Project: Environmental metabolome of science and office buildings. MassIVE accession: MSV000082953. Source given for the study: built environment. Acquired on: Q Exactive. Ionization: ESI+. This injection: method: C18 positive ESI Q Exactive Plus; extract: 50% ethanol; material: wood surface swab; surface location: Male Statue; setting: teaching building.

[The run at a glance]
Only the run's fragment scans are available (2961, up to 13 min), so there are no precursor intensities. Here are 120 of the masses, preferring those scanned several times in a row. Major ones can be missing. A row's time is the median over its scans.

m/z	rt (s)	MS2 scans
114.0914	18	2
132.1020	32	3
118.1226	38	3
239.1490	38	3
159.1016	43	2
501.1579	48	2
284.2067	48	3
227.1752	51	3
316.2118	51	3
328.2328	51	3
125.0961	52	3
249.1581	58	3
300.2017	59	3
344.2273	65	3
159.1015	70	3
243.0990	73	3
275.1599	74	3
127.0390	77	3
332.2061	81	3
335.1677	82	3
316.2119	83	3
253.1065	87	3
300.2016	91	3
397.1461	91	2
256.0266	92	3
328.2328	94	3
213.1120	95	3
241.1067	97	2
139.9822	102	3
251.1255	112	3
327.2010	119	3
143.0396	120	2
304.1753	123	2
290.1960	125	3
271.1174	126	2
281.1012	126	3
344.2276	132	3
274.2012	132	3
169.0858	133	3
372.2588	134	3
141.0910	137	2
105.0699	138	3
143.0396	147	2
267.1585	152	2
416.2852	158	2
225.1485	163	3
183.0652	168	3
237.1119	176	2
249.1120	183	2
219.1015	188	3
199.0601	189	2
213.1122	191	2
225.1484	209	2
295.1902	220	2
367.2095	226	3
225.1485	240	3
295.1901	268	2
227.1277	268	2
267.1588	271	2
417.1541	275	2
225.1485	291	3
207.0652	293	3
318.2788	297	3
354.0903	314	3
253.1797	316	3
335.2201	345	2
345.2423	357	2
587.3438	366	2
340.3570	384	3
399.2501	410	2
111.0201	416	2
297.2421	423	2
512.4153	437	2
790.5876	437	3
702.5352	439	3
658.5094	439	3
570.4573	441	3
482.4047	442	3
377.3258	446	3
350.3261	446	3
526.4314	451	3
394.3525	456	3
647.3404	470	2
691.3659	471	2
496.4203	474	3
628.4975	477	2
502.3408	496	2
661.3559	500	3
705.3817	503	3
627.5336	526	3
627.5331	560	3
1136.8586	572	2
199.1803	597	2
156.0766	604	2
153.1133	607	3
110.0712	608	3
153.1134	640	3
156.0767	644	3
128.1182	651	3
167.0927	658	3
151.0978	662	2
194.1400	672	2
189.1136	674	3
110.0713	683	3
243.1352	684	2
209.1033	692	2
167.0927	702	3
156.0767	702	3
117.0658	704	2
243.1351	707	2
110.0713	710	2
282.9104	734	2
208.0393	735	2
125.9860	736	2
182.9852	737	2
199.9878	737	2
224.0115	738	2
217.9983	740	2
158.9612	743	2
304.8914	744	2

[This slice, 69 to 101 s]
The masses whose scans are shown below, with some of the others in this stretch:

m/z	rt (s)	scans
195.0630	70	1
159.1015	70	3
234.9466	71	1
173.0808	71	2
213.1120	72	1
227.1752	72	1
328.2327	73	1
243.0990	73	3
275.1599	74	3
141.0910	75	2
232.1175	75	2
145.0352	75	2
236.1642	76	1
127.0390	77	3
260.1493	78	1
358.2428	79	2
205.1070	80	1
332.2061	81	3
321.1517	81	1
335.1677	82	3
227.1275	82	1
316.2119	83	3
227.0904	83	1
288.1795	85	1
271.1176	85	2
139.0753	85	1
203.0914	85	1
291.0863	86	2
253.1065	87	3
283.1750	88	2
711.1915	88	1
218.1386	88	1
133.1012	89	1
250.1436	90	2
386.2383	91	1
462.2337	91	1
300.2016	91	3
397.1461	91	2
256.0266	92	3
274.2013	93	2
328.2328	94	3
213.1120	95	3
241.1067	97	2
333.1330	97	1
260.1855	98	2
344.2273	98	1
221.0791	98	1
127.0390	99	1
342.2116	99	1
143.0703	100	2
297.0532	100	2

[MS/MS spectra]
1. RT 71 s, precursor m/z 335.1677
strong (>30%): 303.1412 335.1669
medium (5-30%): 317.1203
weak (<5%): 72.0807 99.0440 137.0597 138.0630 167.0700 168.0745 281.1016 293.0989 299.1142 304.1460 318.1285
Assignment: Losses from the precursor: CH4O to 303.1412. Fragments with one fitting formula: 137.0597 C8H9O2+, 99.0440 C5H7O2+.

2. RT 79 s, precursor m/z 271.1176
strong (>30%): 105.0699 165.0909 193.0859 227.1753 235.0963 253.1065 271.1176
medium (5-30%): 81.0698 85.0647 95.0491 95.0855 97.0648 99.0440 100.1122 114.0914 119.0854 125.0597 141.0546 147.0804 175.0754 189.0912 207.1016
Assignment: C13H19O6+; most likely C13H18O6 as [M+H]+. No structure assigned. (p = 0.88).
Peak formulas, by exact mass:
- m/z 81.0698 C6H9+
- m/z 85.0647 C5H9O+
- m/z 95.0491 C6H7O+
- m/z 95.0855 C7H11+
- m/z 97.0648 C6H9O+
- m/z 99.0440 C5H7O2+
- m/z 105.0699 C8H9+
- m/z 119.0854 C9H11+
- m/z 125.0597 C7H9O2+
- m/z 141.0546 C7H9O3+
- m/z 147.0804 C10H11O+
- m/z 165.0909 C10H13O2+
- m/z 175.0754 C11H11O2+
- m/z 189.0912 C12H13O2+
- m/z 193.0859 C11H13O3+ (C2H6O3 lost)
- m/z 207.1016 C12H15O3+ (CH2O2 + H2O lost)
- m/z 235.0963 C13H15O4+ (2 H2O lost)
- m/z 253.1065 C13H17O5+ (H2O lost)
- m/z 271.1176 precursor

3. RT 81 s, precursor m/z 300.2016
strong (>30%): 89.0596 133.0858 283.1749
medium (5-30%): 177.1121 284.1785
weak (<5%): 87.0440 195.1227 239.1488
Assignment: Best structure, with high confidence: Hexaethylene glycol, OCCOCCOCCOCCOCCOCCO (C12H26O7, [M+NH4]+). (p = 0.94).
Chance of each structure for C12H26O7 [M+NH4]+:
- Hexaethylene glycol, OCCOCCOCCOCCOCCOCCO, p=0.94
- none of these, p=0.06
Peak formulas, by exact mass:
- m/z 89.0596 C4H9O2+ (*CCOCCO)
- m/z 133.0858 C6H13O3+ (*CCOCCOCCO)
- m/z 195.1227 C8H19O5+ (*OCCOCCOCCOCCO)
- m/z 283.1749 C12H27O7+ (NH3 lost)

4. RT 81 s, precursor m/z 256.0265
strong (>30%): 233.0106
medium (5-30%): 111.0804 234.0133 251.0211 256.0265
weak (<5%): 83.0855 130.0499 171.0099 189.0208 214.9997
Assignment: Likely iron adduct ion: FeC9H14NO4+. (p = 0.76)

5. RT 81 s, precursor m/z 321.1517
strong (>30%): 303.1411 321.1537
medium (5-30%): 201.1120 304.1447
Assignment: Tentative composition C12H26NaO8+. (p = 0.67).
Peak formulas, by exact mass:
- m/z 201.1120 C10H17O4+
- m/z 303.1411 C12H24NaO7+ (H2O lost)
- m/z 321.1537 precursor

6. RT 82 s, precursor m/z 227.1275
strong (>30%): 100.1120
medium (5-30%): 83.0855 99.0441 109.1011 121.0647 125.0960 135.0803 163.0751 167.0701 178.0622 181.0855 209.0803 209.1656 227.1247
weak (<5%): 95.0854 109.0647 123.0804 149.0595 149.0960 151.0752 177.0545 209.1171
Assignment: C12H19O4+; most likely C12H18O4 as [M+H]+. No structure assigned. Some main peaks are unassigned, so the spectrum may be mixed.

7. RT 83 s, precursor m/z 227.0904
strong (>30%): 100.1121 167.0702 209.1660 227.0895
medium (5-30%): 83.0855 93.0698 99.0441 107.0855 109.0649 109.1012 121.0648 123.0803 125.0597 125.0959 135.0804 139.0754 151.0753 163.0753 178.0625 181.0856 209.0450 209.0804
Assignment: C11H15O5+; most likely C11H14O5 as [M+H]+. No structure assigned.

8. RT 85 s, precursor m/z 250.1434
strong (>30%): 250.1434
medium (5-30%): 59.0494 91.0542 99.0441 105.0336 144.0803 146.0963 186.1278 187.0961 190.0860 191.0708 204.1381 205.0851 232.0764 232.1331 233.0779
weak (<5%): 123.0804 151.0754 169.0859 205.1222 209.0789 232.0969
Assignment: The ion is C14H20NO3+. (p = 0.99).
Peak formulas, by exact mass:
- m/z 59.0494 C3H7O+
- m/z 91.0542 C7H7+
- m/z 99.0441 C5H7O2+
- m/z 105.0336 C7H5O+
- m/z 123.0804 C8H11O+
- m/z 144.0803 C10H10N+
- m/z 146.0963 C10H12N+
- m/z 151.0754 C9H11O2+ (C5H9NO lost)
- m/z 169.0859 C9H13O3+ (C5H7N lost)
- m/z 186.1278 C13H16N+ (CH2O2 + H2O lost)
- m/z 190.0860 C11H12NO2+ (C3H8O lost)
- m/z 191.0708 C11H11O3+ (C3H9N lost)
- m/z 204.1381 C13H18NO+ (CH2O2 lost)
- m/z 205.0851 C12H13O3+ (C2H7N lost)
- m/z 205.1222 C13H17O2+ (CH3NO lost)
- m/z 232.1331 C14H18NO2+ (H2O lost)
- m/z 250.1434 precursor

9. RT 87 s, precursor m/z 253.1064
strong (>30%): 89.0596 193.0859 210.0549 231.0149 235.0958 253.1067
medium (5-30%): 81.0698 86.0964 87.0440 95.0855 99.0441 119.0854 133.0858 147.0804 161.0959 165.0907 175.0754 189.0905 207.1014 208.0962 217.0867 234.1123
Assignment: Elutes with scan 2, and the two masses fit one molecule, C13H18O6, as [M+H]+ there and [M+H-H2O]+ here. From this scan alone: Losses from the precursor: H2O to 235.0958, CH2O2 to 207.1014, C2H4O2 to 193.0859, CH2O2 + H2O to 189.0905. Fragments with one fitting formula: 133.0858 C6H13O3+, 119.0854 C9H11+, 99.0441 C5H7O2+, 95.0855 C7H11+, 89.0596 C4H9O2+, 87.0440 C4H7O2+, 86.0964 C5H12N+, 81.0698 C6H9+. Commonly read as 133.0858 (polyethylene glycol unit), 89.0596 (polyethylene glycol unit), 86.0964 (leucine or isoleucine immonium), though other structures fit.

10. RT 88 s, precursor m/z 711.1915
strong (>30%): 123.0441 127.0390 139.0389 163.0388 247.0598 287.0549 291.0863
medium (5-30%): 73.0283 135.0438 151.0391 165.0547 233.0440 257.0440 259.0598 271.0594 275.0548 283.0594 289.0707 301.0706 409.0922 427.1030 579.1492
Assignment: C35H35O16+; most likely C35H34O16 as [M+H]+. No structure assigned. (p = 0.98). Likely class: Flavonoids.
Chance of each structure for C35H34O16 [M+H]+:
- Oc1cc(O)c2c(c1)OC(c1ccc(O)c(O)c1)C(OC1OCC(O)C(O)C1O)C2c1c(O)cc(O)c2c1OC(c1ccc(O)c(O)c1)C(O)C2 (in silico), p=0.16
- Oc1cc(O)c2c(c1)OC(c1ccc(O)c(O)c1)C(O)C2c1c(OC2OCC(O)C(O)C2O)cc(O)c2c1OC(c1ccc(O)c(O)c1)C(O)C2, p=0.06
- none of these, p=0.78
Peak formulas, by exact mass:
- m/z 73.0283 C3H5O2+
- m/z 123.0441 C7H7O2+
- m/z 127.0390 C6H7O3+
- m/z 135.0438 C8H7O2+
- m/z 139.0389 C7H7O3+
- m/z 151.0391 C8H7O3+
- m/z 163.0388 C9H7O3+
- m/z 165.0547 C9H9O3+
- m/z 233.0440 C12H9O5+
- m/z 247.0598 C13H11O5+
- m/z 257.0440 C14H9O5+
- m/z 259.0598 C14H11O5+
- m/z 271.0594 C15H11O5+
- m/z 275.0548 C14H11O6+
- m/z 283.0594 C16H11O5+
- m/z 287.0549 C15H11O6+
- m/z 289.0707 C15H13O6+
- m/z 291.0863 C15H15O6+
- m/z 301.0706 C16H13O6+
- m/z 409.0922 C22H17O8+
- m/z 427.1030 C22H19O9+
- m/z 579.1492 C30H27O12+

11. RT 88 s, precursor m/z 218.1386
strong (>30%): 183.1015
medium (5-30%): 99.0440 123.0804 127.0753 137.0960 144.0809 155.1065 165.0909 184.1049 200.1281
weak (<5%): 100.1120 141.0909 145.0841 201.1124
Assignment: The ion is C10H20NO4+. (p = 1.00).
Peak formulas, by exact mass:
- m/z 99.0440 C5H7O2+
- m/z 123.0804 C8H11O+
- m/z 127.0753 C7H11O2+ (C3H9NO2 lost)
- m/z 137.0960 C9H13O+
- m/z 155.1065 C9H15O2+ (CH5NO2 lost)
- m/z 165.0909 C10H13O2+ (2 H2O + NH3 lost)
- m/z 183.1015 C10H15O3+ (H2O + NH3 lost)
- m/z 200.1281 C10H18NO3+ (H2O lost)

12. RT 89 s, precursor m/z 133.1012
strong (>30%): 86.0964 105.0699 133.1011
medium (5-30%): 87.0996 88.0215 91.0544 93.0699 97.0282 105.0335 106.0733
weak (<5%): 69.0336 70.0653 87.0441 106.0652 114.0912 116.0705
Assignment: Losses from the precursor: C2H4 to 105.0699. Fragments with one fitting formula: 105.0699 C8H9+, 93.0699 C7H9+, 91.0544 C7H7+.

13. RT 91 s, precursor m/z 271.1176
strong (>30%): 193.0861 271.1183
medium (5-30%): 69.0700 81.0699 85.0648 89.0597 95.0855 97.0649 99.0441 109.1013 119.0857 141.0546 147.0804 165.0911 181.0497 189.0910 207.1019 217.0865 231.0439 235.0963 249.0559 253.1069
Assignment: C13H19O6+; most likely C13H18O6 as [M+H]+. No structure assigned. (p = 0.90).
Peak formulas, by exact mass:
- m/z 69.0700 C5H9+
- m/z 81.0699 C6H9+
- m/z 85.0648 C5H9O+
- m/z 89.0597 C4H9O2+
- m/z 95.0855 C7H11+
- m/z 97.0649 C6H9O+
- m/z 99.0441 C5H7O2+
- m/z 109.1013 C8H13+
- m/z 119.0857 C9H11+
- m/z 141.0546 C7H9O3+
- m/z 147.0804 C10H11O+
- m/z 165.0911 C10H13O2+
- m/z 181.0497 C9H9O4+ (C4H10O2 lost)
- m/z 189.0910 C12H13O2+
- m/z 193.0861 C11H13O3+ (C2H6O3 lost)
- m/z 207.1019 C12H15O3+ (CH2O2 + H2O lost)
- m/z 217.0865 C13H13O3+ (3 H2O lost)
- m/z 235.0963 C13H15O4+ (2 H2O lost)
- m/z 253.1069 C13H17O5+ (H2O lost)
- m/z 271.1183 precursor

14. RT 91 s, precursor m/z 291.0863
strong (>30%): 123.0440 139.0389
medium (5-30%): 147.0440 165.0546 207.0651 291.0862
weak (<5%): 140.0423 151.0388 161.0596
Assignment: C15H14O6, seen as [M+H]+. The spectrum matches epicatechin, Oc1cc(O)c2c(c1)OC(c1ccc(O)c(O)c1)C(O)C2 (MSI level 2). The isomer 3`,4,4`,5,7-Pentahydroxyflavan (Oc1cc(O)c2c(c1)OC(c1ccc(O)c(O)c1)CC2O) fits about as well.
Peak formulas, by exact mass:
- m/z 123.0440 C7H7O2+
- m/z 139.0389 C7H7O3+
- m/z 147.0440 C9H7O2+
- m/z 151.0388 C8H7O3+
- m/z 161.0596 C10H9O2+
- m/z 165.0546 C9H9O3+
- m/z 207.0651 C11H11O4+ (C4H4O2 lost)
- m/z 291.0862 precursor

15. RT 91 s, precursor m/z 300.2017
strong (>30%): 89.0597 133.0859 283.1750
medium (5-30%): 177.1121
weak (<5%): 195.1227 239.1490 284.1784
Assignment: Best structure, with high confidence: Hexaethylene glycol, OCCOCCOCCOCCOCCOCCO (C12H26O7, [M+NH4]+). (p = 0.95). Likely class: Organooxygen compounds.
Chance of each structure for C12H26O7 [M+NH4]+:
- Hexaethylene glycol, OCCOCCOCCOCCOCCOCCO, p=0.95
- none of these, p=0.05
Peak formulas, by exact mass:
- m/z 89.0597 C4H9O2+ (*CCOCCO)
- m/z 133.0859 C6H13O3+ (*CCOCCOCCO)
- m/z 283.1750 C12H27O7+ (NH3 lost)

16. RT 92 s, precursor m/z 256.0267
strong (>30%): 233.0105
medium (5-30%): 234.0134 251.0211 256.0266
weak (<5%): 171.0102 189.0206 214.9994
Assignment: Likely iron adduct ion: FeC9H14NO4+. (p = 0.76)

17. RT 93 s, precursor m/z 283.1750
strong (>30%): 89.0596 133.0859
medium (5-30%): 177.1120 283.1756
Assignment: This mass peaks at the same time as that of scan 3, and the two masses fit one molecule, C12H26O7, as [M+NH4]+ there and [M+H]+ here. Hexaethylene glycol, C12H26O7, [M+H]+, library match (level 2). SMILES OCCOCCOCCOCCOCCOCCO Stereochemistry is not determined.
Peak formulas, by exact mass:
- m/z 89.0596 C4H9O2+ (*CCOCCO)
- m/z 133.0859 C6H13O3+ (*CCOCCOCCO)
- m/z 177.1120 C8H17O4+ (*CCOCCOCCOCCO)
- m/z 283.1756 precursor

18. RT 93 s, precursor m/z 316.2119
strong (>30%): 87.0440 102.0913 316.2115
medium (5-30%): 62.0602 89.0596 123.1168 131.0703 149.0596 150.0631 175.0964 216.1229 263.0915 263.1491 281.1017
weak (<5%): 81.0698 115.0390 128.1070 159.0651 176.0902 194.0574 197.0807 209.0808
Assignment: C16H30NO5+; most likely C16H29NO5 as [M+H]+. No structure assigned. (p = 0.93).
Chance of each structure for C16H29NO5 [M+H]+:
- COC(=O)CCC(=O)OCCN1C(C)(C)CC(O)CC1(C)C, p=0.49
- C=C(CC(=O)OC)OOCCN1C(C)(C)CC(O)CC1(C)C, p=0.06
- COC(=O)CCC(=O)OCCN1C(C)(C)CCC(O)C1(C)C, p=0.03
- none of these, p=0.42
Peak formulas, by exact mass:
- m/z 62.0602 C2H8NO+
- m/z 81.0698 C6H9+
- m/z 87.0440 C4H7O2+
- m/z 89.0596 C4H9O2+
- m/z 102.0913 C5H12NO+
- m/z 123.1168 C9H15+
- m/z 131.0703 C6H11O3+
- m/z 149.0596 C9H9O2+
- m/z 175.0964 C8H15O4+
- m/z 216.1229 C10H18NO4+
- m/z 316.2115 precursor

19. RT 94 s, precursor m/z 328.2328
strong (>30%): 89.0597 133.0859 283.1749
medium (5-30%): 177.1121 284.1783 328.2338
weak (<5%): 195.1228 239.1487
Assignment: Tentatively CCOCCOCCOCCOCCOCCOCCO (C14H30O7, [M+NH4]+). (p = 0.63).
Chance of each structure for C14H30O7 [M+NH4]+:
- CCOCCOCCOCCOCCOCCOCCO, p=0.63
- none of these, p=0.37
Peak formulas, by exact mass:
- m/z 89.0597 C4H9O2+
- m/z 133.0859 C6H13O3+
- m/z 177.1121 C8H17O4+
- m/z 283.1749 C12H27O7+ (C2H7N lost)
- m/z 328.2338 precursor

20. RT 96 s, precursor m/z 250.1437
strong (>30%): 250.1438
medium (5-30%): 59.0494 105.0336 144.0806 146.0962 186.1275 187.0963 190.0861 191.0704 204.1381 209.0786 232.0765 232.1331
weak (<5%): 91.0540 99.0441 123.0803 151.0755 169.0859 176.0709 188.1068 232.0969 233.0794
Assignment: The ion is C14H20NO3+. (p = 0.99).
Peak formulas, by exact mass:
- m/z 59.0494 C3H7O+
- m/z 91.0540 C7H7+
- m/z 99.0441 C5H7O2+
- m/z 105.0336 C7H5O+
- m/z 123.0803 C8H11O+
- m/z 144.0806 C10H10N+
- m/z 146.0962 C10H12N+
- m/z 151.0755 C9H11O2+ (C5H9NO lost)
- m/z 169.0859 C9H13O3+ (C5H7N lost)
- m/z 176.0709 C10H10NO2+ (C4H10O lost)
- m/z 186.1275 C13H16N+ (CH2O2 + H2O lost)
- m/z 188.1068 C12H14NO+ (C2H6O2 lost)
- m/z 190.0861 C11H12NO2+ (C3H8O lost)
- m/z 191.0704 C11H11O3+ (C3H9N lost)
- m/z 204.1381 C13H18NO+ (CH2O2 lost)
- m/z 232.1331 C14H18NO2+ (H2O lost)
- m/z 250.1438 precursor

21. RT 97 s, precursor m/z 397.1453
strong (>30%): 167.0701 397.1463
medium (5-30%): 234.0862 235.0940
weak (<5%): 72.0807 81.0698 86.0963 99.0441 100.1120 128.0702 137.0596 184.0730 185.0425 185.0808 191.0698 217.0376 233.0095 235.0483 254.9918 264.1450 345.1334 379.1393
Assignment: C17H26NaO9+; most likely C17H26O9 as [M+Na]+. No structure assigned. (p = 0.94).
Peak formulas, by exact mass:
- m/z 81.0698 C6H9+
- m/z 99.0441 C5H7O2+
- m/z 137.0596 C8H9O2+
- m/z 167.0701 C9H11O3+
- m/z 185.0425 C6H10NaO5+
- m/z 185.0808 C9H13O4+
- m/z 191.0698 C11H11O3+
- m/z 234.0862 C11H15NaO4+•
- m/z 235.0940 C11H16NaO4+
- m/z 397.1463 precursor

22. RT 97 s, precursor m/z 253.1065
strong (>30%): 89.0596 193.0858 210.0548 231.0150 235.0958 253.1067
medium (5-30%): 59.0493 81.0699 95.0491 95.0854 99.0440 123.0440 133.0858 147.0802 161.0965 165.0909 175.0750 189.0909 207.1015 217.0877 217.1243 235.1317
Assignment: This mass peaks at the same time as that of scan 2, and together they fit one molecule, C13H18O6, as [M+H]+ there and [M+H-H2O]+ here. That would make the ion C13H17O5+.
Peak formulas, by exact mass:
- m/z 59.0493 C3H7O+
- m/z 81.0699 C6H9+
- m/z 89.0596 C4H9O2+
- m/z 95.0491 C6H7O+
- m/z 95.0854 C7H11+
- m/z 99.0440 C5H7O2+
- m/z 123.0440 C7H7O2+
- m/z 133.0858 C6H13O3+
- m/z 147.0802 C10H11O+
- m/z 161.0965 C11H13O+ (C2H4O4 lost)
- m/z 165.0909 C10H13O2+ (C3H4O3 lost)
- m/z 175.0750 C11H11O2+ (C2H6O3 lost)
- m/z 189.0909 C12H13O2+ (CH2O2 + H2O lost)
- m/z 193.0858 C11H13O3+ (C2H4O2 lost)
- m/z 207.1015 C12H15O3+ (CH2O2 lost)
- m/z 235.0958 C13H15O4+ (H2O lost)
- m/z 253.1067 precursor

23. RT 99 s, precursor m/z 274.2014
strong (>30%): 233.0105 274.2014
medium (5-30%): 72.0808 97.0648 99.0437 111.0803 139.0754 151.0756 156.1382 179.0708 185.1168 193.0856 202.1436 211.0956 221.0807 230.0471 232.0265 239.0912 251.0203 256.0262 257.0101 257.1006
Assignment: Tentative composition C14H28NO4+. A better scan would help confirm this. Some main peaks are unassigned, so the spectrum may be mixed.

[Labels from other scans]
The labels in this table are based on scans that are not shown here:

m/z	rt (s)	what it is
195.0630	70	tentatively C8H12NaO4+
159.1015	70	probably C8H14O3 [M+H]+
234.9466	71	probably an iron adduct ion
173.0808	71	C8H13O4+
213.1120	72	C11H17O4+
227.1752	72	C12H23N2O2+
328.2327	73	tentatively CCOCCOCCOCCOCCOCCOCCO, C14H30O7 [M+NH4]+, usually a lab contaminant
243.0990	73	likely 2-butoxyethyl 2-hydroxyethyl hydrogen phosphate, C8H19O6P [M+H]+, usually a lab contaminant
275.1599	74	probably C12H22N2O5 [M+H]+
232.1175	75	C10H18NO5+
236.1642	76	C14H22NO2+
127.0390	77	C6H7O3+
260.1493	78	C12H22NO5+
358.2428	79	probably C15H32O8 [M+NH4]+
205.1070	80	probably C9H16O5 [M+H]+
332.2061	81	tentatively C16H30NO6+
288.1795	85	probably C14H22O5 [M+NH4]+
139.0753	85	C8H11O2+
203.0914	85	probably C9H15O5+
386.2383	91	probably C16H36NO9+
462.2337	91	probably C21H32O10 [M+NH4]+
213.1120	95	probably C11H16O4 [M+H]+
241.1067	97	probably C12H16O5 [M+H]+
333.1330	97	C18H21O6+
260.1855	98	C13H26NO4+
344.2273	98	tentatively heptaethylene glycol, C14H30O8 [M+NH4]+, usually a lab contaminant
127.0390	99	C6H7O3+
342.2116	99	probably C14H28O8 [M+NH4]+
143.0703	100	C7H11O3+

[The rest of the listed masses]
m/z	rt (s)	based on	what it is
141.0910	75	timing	probably [M+H-H2O]+ of the molecule that gives 159.1015 (C8H14O3)
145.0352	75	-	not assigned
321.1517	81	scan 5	tentatively C12H26NaO8+
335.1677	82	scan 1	not assigned
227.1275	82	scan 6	probably C12H18O4 [M+H]+ (the spectrum may be mixed)
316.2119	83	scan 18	probably C16H29NO5 [M+H]+
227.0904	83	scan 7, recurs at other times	probably C11H14O5 [M+H]+ (perhaps background, or a peak's tail)
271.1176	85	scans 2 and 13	probably C13H18O6 [M+H]+
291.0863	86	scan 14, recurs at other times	putatively epicatechin or an isomer, C15H14O6 [M+H]+ (perhaps background, or a peak's tail)
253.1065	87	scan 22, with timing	probably [M+H-H2O]+ of the molecule that gives 271.1176 (C13H18O6)
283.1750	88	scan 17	putatively Hexaethylene glycol, C12H26O7 [M+H]+, usually a lab contaminant
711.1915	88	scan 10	probably C35H34O16 [M+H]+
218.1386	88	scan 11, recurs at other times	C10H20NO4+ (perhaps background, or a peak's tail)
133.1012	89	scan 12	not assigned
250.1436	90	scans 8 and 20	C14H20NO3+
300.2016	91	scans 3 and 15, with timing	probably [M+NH4]+ of the molecule that gives 283.1750 (putatively Hexaethylene glycol), usually a lab contaminant
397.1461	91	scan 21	probably C17H26O9 [M+Na]+
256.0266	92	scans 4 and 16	probably an iron adduct ion
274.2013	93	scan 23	tentatively C14H28NO4+ (the spectrum may be mixed)
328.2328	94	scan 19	tentatively CCOCCOCCOCCOCCOCCOCCO, C14H30O7 [M+NH4]+, usually a lab contaminant
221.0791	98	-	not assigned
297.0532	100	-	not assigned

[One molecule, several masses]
- At 70 s, 2 masses probably come from one molecule, C8H14O3: 159.1015 [M+H]+ and 141.0910 [M+H-H2O]+.
- At 85 s, 2 masses probably come from one molecule, C13H18O6: 271.1176 [M+H]+ and 253.1065 [M+H-H2O]+.
- At 88 s, 2 masses probably come from one molecule, putatively Hexaethylene glycol (C12H26O7), usually a lab contaminant: 283.1750 [M+H]+ and 300.2016 [M+NH4]+.